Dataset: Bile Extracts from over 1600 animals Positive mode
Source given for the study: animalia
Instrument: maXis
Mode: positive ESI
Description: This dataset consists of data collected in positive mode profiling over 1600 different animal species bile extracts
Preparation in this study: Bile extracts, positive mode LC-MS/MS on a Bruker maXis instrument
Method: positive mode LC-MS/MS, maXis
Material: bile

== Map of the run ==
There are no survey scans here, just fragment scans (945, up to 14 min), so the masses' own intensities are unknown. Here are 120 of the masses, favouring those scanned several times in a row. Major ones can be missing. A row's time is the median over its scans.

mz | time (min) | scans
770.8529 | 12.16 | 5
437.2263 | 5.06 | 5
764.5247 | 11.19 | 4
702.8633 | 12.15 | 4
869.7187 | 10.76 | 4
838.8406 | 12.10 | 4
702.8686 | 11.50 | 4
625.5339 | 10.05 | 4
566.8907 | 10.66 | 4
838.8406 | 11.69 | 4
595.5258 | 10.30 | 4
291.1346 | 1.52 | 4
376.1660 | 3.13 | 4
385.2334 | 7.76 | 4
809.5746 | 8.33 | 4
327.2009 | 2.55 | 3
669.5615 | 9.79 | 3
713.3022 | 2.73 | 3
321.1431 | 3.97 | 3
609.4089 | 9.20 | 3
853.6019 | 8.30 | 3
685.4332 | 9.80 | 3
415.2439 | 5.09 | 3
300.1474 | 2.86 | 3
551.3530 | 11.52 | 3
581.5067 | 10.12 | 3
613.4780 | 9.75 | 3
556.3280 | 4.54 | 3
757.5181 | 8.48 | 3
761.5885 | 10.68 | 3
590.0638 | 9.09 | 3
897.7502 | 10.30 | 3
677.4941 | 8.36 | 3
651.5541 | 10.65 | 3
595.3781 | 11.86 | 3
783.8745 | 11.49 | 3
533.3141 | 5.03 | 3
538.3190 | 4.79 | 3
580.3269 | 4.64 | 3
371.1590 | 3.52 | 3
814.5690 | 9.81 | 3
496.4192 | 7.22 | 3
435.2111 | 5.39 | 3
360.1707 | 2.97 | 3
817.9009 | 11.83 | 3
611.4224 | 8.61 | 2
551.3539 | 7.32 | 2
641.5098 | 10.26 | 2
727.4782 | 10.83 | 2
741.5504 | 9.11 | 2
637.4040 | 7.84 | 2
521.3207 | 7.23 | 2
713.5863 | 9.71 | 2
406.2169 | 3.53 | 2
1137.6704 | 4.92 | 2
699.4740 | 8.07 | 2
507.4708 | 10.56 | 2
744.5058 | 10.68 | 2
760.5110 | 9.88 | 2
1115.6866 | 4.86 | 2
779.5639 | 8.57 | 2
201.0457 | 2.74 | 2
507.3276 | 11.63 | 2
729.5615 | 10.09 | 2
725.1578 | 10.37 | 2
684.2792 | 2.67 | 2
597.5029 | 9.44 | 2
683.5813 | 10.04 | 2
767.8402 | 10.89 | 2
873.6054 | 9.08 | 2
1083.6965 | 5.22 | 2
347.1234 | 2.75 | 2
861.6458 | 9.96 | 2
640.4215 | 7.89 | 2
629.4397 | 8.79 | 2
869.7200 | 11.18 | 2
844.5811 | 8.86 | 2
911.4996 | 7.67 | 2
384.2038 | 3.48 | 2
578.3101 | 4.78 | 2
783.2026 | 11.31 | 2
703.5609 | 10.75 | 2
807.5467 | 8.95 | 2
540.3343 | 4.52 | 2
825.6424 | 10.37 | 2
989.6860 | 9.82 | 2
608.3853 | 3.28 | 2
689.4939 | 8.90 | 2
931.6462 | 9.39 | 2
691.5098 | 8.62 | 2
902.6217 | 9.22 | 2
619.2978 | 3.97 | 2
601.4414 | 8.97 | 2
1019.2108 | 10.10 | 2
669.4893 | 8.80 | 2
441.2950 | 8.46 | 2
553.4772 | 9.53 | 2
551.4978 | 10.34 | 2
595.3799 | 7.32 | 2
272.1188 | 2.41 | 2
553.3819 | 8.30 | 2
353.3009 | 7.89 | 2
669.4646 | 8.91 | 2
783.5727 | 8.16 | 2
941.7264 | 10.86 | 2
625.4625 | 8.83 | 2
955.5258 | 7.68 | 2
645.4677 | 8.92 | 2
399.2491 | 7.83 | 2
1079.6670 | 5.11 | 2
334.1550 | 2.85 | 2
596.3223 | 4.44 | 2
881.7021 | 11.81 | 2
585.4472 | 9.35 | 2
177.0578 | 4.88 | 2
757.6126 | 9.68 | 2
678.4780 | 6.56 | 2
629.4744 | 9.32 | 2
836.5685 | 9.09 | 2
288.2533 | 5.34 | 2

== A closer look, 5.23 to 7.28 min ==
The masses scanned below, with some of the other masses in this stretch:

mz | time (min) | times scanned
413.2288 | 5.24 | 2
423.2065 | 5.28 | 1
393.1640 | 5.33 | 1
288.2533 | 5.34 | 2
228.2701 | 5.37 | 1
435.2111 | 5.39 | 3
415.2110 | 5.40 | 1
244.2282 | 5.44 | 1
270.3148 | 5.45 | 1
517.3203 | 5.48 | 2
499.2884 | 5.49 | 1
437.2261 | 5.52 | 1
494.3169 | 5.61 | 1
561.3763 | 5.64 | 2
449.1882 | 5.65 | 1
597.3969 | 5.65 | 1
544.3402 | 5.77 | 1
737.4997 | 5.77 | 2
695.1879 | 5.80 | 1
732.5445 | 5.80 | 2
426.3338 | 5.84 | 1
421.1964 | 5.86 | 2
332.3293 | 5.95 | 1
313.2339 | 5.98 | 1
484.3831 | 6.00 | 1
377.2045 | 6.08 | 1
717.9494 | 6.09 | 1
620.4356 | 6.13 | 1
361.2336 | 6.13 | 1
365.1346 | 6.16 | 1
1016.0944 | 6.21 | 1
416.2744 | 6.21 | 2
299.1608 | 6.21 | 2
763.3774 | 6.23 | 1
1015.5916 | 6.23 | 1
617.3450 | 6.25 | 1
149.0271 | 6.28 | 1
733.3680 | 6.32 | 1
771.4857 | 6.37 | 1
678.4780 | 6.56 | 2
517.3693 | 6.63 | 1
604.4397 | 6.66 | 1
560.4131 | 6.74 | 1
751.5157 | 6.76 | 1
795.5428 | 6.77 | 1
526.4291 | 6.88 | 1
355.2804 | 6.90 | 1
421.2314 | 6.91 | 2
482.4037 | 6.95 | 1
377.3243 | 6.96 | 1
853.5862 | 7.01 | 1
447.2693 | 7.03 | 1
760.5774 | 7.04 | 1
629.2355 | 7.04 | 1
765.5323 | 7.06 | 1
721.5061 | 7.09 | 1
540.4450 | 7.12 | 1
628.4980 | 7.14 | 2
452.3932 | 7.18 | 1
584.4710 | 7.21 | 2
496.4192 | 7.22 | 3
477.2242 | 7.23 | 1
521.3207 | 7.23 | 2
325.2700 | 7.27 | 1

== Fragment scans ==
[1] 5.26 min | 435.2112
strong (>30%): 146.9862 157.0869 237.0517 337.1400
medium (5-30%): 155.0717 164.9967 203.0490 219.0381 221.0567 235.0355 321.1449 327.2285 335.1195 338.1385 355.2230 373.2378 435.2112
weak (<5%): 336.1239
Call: Tentative composition C18H37NaO8P+.
Assigned peaks: 157.0869 C8H13O3+; 219.0381 C6H13NaO5P+; 327.2285 C15H36O5P+ loss of C3HNaO3; 335.1195 C12H25NaO7P+ loss of C6H12O; 355.2230 C16H36O6P+ loss of C2HNaO2; 435.2112 precursor
Structure candidates for C18H37O8P [M+Na]+, most likely first: bis(2-butoxyethyl) 2-(4-oxobutoxy)ethyl phosphate, CCCCOCCOP(=O)(OCCOCCCC)OCCOCCCC=O 20%; not listed 80%

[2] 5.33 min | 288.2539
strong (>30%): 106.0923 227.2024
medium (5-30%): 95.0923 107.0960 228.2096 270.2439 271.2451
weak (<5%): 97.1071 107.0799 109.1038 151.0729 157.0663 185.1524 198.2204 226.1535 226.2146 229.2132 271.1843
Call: Tentatively Lauryl diethanolamide, CCCCCCCCCCCC(=O)N(CCO)CCO or a related isomer (C16H33NO3, [M+H]+). Class: Fatty Acyls.
Assigned peaks: 227.2024 C14H27O2+ loss of C2H7NO; 270.2439 C16H32NO2+ loss of H2O

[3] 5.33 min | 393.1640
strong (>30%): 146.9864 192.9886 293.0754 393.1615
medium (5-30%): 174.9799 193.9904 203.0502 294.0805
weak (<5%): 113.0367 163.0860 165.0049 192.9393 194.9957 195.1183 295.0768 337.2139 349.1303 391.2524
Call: Ion C15H31NaO8P+, likely [M+Na]+ of C15H31O8P; structure open.

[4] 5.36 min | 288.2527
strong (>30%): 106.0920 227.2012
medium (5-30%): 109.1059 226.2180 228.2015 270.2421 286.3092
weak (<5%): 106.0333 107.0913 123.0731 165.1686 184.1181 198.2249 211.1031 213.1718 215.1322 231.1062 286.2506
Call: Likely Lauryl diethanolamide, CCCCCCCCCCCC(=O)N(CCO)CCO or a close isomer (C16H33NO3, [M+H]+). Class: Fatty Acyls.
Assigned peaks: 226.2180 C14H28NO+ loss of C2H6O2; 227.2012 C14H27O2+ loss of C2H7NO; 270.2421 C16H32NO2+ loss of H2O
Structure candidates for C16H33NO3 [M+H]+, most likely first: Lauryl diethanolamide, CCCCCCCCCCCC(=O)N(CCO)CCO 39%; not listed 61%

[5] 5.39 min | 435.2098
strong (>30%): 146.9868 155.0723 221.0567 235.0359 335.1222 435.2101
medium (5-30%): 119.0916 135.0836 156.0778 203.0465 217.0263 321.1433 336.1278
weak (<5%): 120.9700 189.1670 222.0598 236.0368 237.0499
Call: Ion C18H37NaO8P+, likely [M+Na]+ of C18H37O8P; structure open.

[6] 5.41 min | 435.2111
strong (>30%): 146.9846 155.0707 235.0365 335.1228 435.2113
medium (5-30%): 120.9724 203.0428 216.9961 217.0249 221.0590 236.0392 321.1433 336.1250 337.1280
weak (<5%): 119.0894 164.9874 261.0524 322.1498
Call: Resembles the [M+Na]+ spectrum of a known compound (CCCCOCCOP(=O)(OCCOCCCC)OCCOCCC(C)O, m/z 437.2275); the precursor differs by -H2. Formula C18H37O8P, [M+Na]+. Suggests two fewer hydrogens (one more ring or double bond). The scaffold is a hypothesis.
Assigned peaks: 146.9846 C4H4O4P+; 155.0707 C8H11O3+; 203.0428 C6H13NaO4P+; 335.1228 C12H25NaO7P+ loss of C6H12O; 435.2113 precursor

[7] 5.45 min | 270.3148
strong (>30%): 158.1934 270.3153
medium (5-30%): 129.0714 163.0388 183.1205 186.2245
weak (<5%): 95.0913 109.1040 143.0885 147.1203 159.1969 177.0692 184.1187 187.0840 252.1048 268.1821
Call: Ion formula C18H40N+; adduct and structure open. A better scan would help confirm this.

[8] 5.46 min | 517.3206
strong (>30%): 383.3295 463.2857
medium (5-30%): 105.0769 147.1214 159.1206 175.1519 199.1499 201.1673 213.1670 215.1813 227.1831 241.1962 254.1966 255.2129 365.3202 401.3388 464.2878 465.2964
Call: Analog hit: 5beta-Cholestane-3alpha,7alpha,12alpha,26-tetrol | CC(CO)CCCC(C)C1CCC2C3C(O)CC4CC(O)CCC4(C)C3CC(O)C12C | [M+H]+ | delta +79.9568 | +O3S. Ion C27H49O7S+, neutral C27H48O7S. The link is tentative.
Assigned peaks: 147.1214 C8H19S+; 159.1206 C9H19S+; 175.1519 C10H23S+; 199.1499 C12H23S+; 201.1673 C12H25S+; 213.1670 C13H25S+; 215.1813 C13H27S+; 227.1831 C14H27S+; 255.2129 C16H31S+; 365.3202 C24H45S+ loss of C3H4O7; 463.2857 C27H43O4S+ loss of 3 H2O

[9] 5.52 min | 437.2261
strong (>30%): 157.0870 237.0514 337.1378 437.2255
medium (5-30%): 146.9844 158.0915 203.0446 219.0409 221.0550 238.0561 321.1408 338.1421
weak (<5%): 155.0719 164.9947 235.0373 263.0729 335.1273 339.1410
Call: Ion C18H39NaO8P+, likely [M+Na]+ of C18H39O8P; structure open. Class: Organic phosphoric acids and derivatives.
Assigned peaks: 146.9844 C4H4O4P+; 157.0870 C8H13O3+; 321.1408 C12H27NaO6P+ loss of C6H12O2; 337.1378 C12H27NaO7P+ loss of C6H12O; 437.2255 precursor
Structure candidates for C18H39O8P [M+Na]+, most likely first: bis(2-butoxyethyl) 2-(4-hydroxybutoxy)ethyl phosphate, CCCCOCCOP(=O)(OCCOCCCC)OCCOCCCCO 36%; bis(2-butoxyethyl) 2-(3-hydroxybutoxy)ethyl phosphate, CCCCOCCOP(=O)(OCCOCCCC)OCCOCCC(C)O 25%; bis(2-butoxyethyl) 2-(2-hydroxybutoxy)ethyl phosphate, CCCCOCCOP(=O)(OCCOCCCC)OCCOCC(O)CC (in silico) 4%; not listed 35%

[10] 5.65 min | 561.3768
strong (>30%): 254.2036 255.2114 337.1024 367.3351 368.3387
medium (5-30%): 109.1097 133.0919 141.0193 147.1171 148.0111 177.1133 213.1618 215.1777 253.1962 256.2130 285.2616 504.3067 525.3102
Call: Ion formula C33H53O7+; adduct and structure open.
Assigned peaks: 141.0193 C6H5O4+; 147.1171 C11H15+; 213.1618 C16H21+; 215.1777 C16H23+; 253.1962 C19H25+; 255.2114 C19H27+; 367.3351 C27H43+ loss of C6H10O7
Structure candidates for C33H52O7 [M+H]+, most likely first: Vitamin D3 glucosiduronate, C=C1CCC(OC2OC(C(=O)O)C(O)C(O)C2O)CC1=CC=C1CCCC2(C)C1CCC2C(C)CCCC(C)C 14%; not listed 86%

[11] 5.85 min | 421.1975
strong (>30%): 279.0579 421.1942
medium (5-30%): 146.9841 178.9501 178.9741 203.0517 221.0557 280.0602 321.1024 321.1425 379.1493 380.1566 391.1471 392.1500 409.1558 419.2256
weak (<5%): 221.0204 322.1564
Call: Losses from the precursor: C3H6 to 379.1493. Formula: undetermined. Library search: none.

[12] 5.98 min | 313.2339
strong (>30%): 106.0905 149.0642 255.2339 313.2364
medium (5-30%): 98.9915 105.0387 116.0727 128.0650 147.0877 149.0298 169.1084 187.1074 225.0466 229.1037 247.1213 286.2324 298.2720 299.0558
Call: Tentative composition C18H33O4+. This ion alone may not settle the call. Some main peaks are unassigned, so the spectrum may be mixed.

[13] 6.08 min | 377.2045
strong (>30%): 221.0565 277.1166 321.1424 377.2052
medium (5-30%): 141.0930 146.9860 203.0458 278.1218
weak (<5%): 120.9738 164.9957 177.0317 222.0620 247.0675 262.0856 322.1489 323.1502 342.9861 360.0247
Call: Ion C16H35NaO6P+, likely [M+Na]+ of C16H35O6P; structure open. Class: Organic phosphoric acids and derivatives.
Assigned peaks: 221.0565 C6H15NaO5P+ loss of C10H20O; 277.1166 C10H23NaO5P+ loss of C6H12O; 321.1424 C12H27NaO6P+ loss of C4H8; 377.2052 precursor
Structure candidates for C16H35O6P [M+Na]+, most likely first: CCCCOCCOP(=O)(OCCCC)OCCOCCCC (in silico) 22%; not listed 78%

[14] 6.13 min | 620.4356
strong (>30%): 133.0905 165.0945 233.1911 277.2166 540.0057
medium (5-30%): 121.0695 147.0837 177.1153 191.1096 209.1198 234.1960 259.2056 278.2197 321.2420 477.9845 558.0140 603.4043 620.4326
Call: Ion formula C32H62NO10+; adduct and structure open. Class: Benzene and substituted derivatives.
Assigned peaks: 233.1911 C16H25O+; 259.2056 C18H27O+; 277.2166 C18H29O2+; 321.2420 C20H33O3+; 603.4043 C32H59O10+ loss of NH3; 620.4326 precursor

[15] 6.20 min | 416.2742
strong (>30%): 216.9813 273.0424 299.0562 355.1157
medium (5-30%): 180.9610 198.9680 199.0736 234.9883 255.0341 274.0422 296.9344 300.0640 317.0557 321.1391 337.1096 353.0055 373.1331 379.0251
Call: Tentative composition C18H43NO7P+. This ion alone may not settle the call. Some main peaks are unassigned, so the spectrum may be mixed.

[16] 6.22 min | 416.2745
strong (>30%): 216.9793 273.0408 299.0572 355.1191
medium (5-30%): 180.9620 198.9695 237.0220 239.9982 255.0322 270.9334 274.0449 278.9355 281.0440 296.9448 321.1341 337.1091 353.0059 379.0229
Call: Tentative composition C18H43NO7P+. This ion alone may not settle the call. Some main peaks are unassigned, so the spectrum may be mixed.

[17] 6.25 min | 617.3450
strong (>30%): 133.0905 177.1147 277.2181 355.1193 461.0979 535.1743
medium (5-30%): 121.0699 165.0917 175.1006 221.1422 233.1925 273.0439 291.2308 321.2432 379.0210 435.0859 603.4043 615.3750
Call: Tentative composition C33H52NaO9+. What was isolated is the M+2 isotope of that ion.

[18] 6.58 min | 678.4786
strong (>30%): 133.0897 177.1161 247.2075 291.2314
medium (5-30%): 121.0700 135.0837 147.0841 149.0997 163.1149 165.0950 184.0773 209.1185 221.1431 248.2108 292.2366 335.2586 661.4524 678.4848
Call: Tentative composition C35H68NO11+.
Assigned peaks: 209.1185 C12H17O3+; 247.2075 C17H27O+; 291.2314 C19H31O2+; 335.2586 C21H35O3+; 661.4524 C35H65O11+ loss of NH3; 678.4848 precursor

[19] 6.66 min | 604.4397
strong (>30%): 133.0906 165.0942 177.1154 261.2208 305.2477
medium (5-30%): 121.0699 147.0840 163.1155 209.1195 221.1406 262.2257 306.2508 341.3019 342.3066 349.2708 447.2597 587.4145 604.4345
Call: Ion formula C32H62NO9+; adduct and structure open.
Assigned peaks: 261.2208 C18H29O+; 305.2477 C20H33O2+; 341.3019 C21H41O3+; 447.2597 C22H39O9+ loss of C10H23N; 587.4145 C32H59O9+ loss of NH3; 604.4345 precursor

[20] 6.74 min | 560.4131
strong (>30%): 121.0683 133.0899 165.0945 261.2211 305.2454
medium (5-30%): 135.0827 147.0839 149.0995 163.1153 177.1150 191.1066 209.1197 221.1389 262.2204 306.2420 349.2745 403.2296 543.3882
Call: Ion formula C30H58NO8+; adduct and structure open.
Assigned peaks: 191.1066 C12H15O2+; 261.2211 C18H29O+; 305.2454 C20H33O2+; 306.2420 C19H32NO2+; 403.2296 C20H35O8+ loss of C10H23N; 543.3882 C30H55O8+ loss of NH3

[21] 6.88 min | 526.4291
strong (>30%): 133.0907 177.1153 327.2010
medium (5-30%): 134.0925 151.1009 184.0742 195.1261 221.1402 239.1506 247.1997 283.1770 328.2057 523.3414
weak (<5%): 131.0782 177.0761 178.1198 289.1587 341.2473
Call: Ion formula C27H60NO8+; adduct and structure open. Class: Organooxygen compounds.
Assigned peaks: 327.2010 C14H31O8+ loss of C13H29N

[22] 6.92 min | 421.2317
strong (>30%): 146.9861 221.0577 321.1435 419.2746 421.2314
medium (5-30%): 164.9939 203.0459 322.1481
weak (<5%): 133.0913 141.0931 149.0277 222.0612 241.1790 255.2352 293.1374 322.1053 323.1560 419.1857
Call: [M+Na]+ of C18H39O7P; best candidate, uncertain: Tri(butoxyethyl)phosphate, CCCCOCCOP(=O)(OCCOCCCC)OCCOCCCC.

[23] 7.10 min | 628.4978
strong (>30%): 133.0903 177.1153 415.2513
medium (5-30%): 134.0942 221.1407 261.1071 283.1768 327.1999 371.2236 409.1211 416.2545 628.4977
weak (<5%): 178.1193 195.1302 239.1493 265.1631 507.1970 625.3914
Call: Tentative composition C32H70NO10+. Class: Organooxygen compounds.
Assigned peaks: 239.1493 C10H23O6+; 265.1631 C12H25O6+; 327.1999 C14H31O8+; 371.2236 C16H35O9+; 415.2513 C18H39O10+; 628.4977 precursor

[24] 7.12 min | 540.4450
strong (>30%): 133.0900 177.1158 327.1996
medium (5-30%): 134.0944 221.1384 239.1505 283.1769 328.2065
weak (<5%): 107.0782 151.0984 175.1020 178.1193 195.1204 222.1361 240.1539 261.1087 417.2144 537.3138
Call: Tentative composition C28H62NO8+. Class: Organooxygen compounds.
Assigned peaks: 327.1996 C14H31O8+

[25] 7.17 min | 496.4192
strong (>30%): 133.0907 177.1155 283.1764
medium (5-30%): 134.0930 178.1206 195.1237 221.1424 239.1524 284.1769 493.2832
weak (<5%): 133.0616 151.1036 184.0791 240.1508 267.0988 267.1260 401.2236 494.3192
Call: Ion formula C26H58NO7+; adduct and structure open. Class: Organooxygen compounds.
Assigned peaks: 195.1237 C8H19O5+; 283.1764 C12H27O7+

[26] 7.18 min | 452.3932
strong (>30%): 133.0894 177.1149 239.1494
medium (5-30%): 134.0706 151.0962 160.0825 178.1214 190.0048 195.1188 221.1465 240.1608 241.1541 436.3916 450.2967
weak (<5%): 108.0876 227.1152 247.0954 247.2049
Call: Tentative composition C24H54NO6+.
Assigned peaks: 151.0962 C6H15O4+; 178.1214 C11H16NO+; 239.1494 C10H23O6+; 247.2049 C17H27O+

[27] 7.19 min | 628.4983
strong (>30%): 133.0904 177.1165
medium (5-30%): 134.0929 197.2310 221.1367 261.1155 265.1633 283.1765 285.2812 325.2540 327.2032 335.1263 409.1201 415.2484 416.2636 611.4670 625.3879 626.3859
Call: Tentative composition C32H70NO10+. A better scan would help confirm this. Some main peaks are unassigned, so the spectrum may be mixed.

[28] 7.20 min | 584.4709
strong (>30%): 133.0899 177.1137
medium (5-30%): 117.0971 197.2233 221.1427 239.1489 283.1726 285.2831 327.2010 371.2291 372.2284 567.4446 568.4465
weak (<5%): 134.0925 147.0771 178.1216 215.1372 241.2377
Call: Tentative composition C30H66NO9+.
Assigned peaks: 178.1216 C11H16NO+; 239.1489 C10H23O6+; 283.1726 C12H27O7+; 327.2010 C14H31O8+; 371.2291 C16H35O9+; 567.4446 C30H63O9+ loss of NH3; 568.4465 C29H62NO9+ loss of CH4

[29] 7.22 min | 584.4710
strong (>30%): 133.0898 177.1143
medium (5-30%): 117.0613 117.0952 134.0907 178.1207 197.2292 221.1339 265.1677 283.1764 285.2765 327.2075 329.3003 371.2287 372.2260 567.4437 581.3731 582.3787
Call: Ion formula C30H66NO9+; adduct and structure open. Class: Organooxygen compounds.
Assigned peaks: 178.1207 C11H16NO+; 221.1339 C17H17+; 283.1764 C12H27O7+; 285.2765 C18H37O2+; 371.2287 C16H35O9+; 567.4437 C30H63O9+ loss of NH3

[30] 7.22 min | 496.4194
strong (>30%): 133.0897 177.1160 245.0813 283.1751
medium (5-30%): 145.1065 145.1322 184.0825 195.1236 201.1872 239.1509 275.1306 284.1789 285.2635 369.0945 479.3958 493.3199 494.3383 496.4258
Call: Tentative composition C26H58NO7+.
Assigned peaks: 184.0825 C5H14NO6+; 195.1236 C8H19O5+; 283.1751 C12H27O7+; 479.3958 C26H55O7+ loss of NH3; 496.4258 precursor

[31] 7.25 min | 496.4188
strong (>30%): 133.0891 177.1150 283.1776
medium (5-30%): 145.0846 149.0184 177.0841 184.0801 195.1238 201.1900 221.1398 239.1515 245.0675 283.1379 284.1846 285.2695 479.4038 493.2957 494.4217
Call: Tentative composition C26H58NO7+. A better scan would help confirm this.
Assigned peaks: 145.0846 C7H13O3+; 184.0801 C5H14NO6+; 195.1238 C8H19O5+

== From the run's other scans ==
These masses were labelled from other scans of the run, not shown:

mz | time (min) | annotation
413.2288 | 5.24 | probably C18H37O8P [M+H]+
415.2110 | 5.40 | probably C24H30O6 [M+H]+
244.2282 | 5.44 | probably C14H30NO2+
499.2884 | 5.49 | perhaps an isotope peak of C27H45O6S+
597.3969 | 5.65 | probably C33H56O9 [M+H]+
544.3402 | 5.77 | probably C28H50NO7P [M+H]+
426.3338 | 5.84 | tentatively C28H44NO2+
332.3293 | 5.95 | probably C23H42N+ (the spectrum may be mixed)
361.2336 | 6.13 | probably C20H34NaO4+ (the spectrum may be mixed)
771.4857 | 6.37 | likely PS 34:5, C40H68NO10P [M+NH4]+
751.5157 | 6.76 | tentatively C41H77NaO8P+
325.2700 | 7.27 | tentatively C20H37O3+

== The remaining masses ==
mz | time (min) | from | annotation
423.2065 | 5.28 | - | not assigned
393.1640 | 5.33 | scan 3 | probably C15H31O8P [M+Na]+
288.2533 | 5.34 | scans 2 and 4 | likely Lauryl diethanolamide or an isomer, C16H33NO3 [M+H]+, usually a lab contaminant
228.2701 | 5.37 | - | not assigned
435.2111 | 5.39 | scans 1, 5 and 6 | probably C18H37O8P [M+Na]+
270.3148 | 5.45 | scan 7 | probably C18H40N+
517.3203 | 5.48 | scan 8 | probably C27H48O7S [M+H]+
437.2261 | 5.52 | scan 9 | probably C18H39O8P [M+Na]+
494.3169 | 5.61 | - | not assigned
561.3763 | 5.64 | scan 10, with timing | probably [M+H-2H2O]+ of the molecule that gives 597.3969 (C33H56O9)
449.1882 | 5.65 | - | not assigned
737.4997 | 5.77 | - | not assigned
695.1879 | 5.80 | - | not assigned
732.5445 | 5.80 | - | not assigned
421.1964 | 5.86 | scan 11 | not assigned
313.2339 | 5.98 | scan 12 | tentatively C18H33O4+ (the spectrum may be mixed)
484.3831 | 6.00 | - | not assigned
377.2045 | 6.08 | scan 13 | probably C16H35O6P [M+Na]+
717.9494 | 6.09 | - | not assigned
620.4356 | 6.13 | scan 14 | C32H62NO10+
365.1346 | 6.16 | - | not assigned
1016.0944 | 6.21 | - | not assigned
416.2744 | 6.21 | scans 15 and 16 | tentatively C18H43NO7P+ (the spectrum may be mixed)
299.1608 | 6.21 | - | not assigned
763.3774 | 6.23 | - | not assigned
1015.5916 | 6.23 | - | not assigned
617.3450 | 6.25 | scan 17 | perhaps an isotope peak of C33H52NaO9+
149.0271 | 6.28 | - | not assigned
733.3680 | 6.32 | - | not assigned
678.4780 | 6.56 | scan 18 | tentatively C35H68NO11+
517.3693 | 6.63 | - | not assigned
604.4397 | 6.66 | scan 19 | C32H62NO9+
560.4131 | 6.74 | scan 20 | C30H58NO8+
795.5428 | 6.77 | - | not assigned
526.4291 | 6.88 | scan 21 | C27H60NO8+
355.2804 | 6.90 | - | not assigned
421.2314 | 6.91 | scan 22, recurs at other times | tentatively Tri(butoxyethyl)phosphate, C18H39O7P [M+Na]+, usually a lab contaminant (perhaps background, or a peak's tail)
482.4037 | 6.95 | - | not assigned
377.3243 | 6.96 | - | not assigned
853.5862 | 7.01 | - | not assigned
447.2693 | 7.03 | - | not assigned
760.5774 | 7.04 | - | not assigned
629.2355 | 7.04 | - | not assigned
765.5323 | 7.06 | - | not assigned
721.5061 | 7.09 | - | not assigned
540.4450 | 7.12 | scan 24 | tentatively C28H62NO8+, in a PEG-type series, so probably a contaminant
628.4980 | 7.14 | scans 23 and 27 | tentatively C32H70NO10+, in a PEG-type series, so probably a contaminant
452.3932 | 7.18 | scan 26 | tentatively C24H54NO6+, in a PEG-type series, so probably a contaminant
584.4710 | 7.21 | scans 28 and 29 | tentatively C30H66NO9+, in a PEG-type series, so probably a contaminant
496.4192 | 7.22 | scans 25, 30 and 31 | C26H58NO7+, in a PEG-type series, so probably a contaminant
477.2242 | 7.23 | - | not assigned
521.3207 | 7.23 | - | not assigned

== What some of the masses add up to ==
- At 5.65 min, 2 masses probably come from one molecule, C33H56O9: 597.3969 [M+H]+ and 561.3763 [M+H-2H2O]+.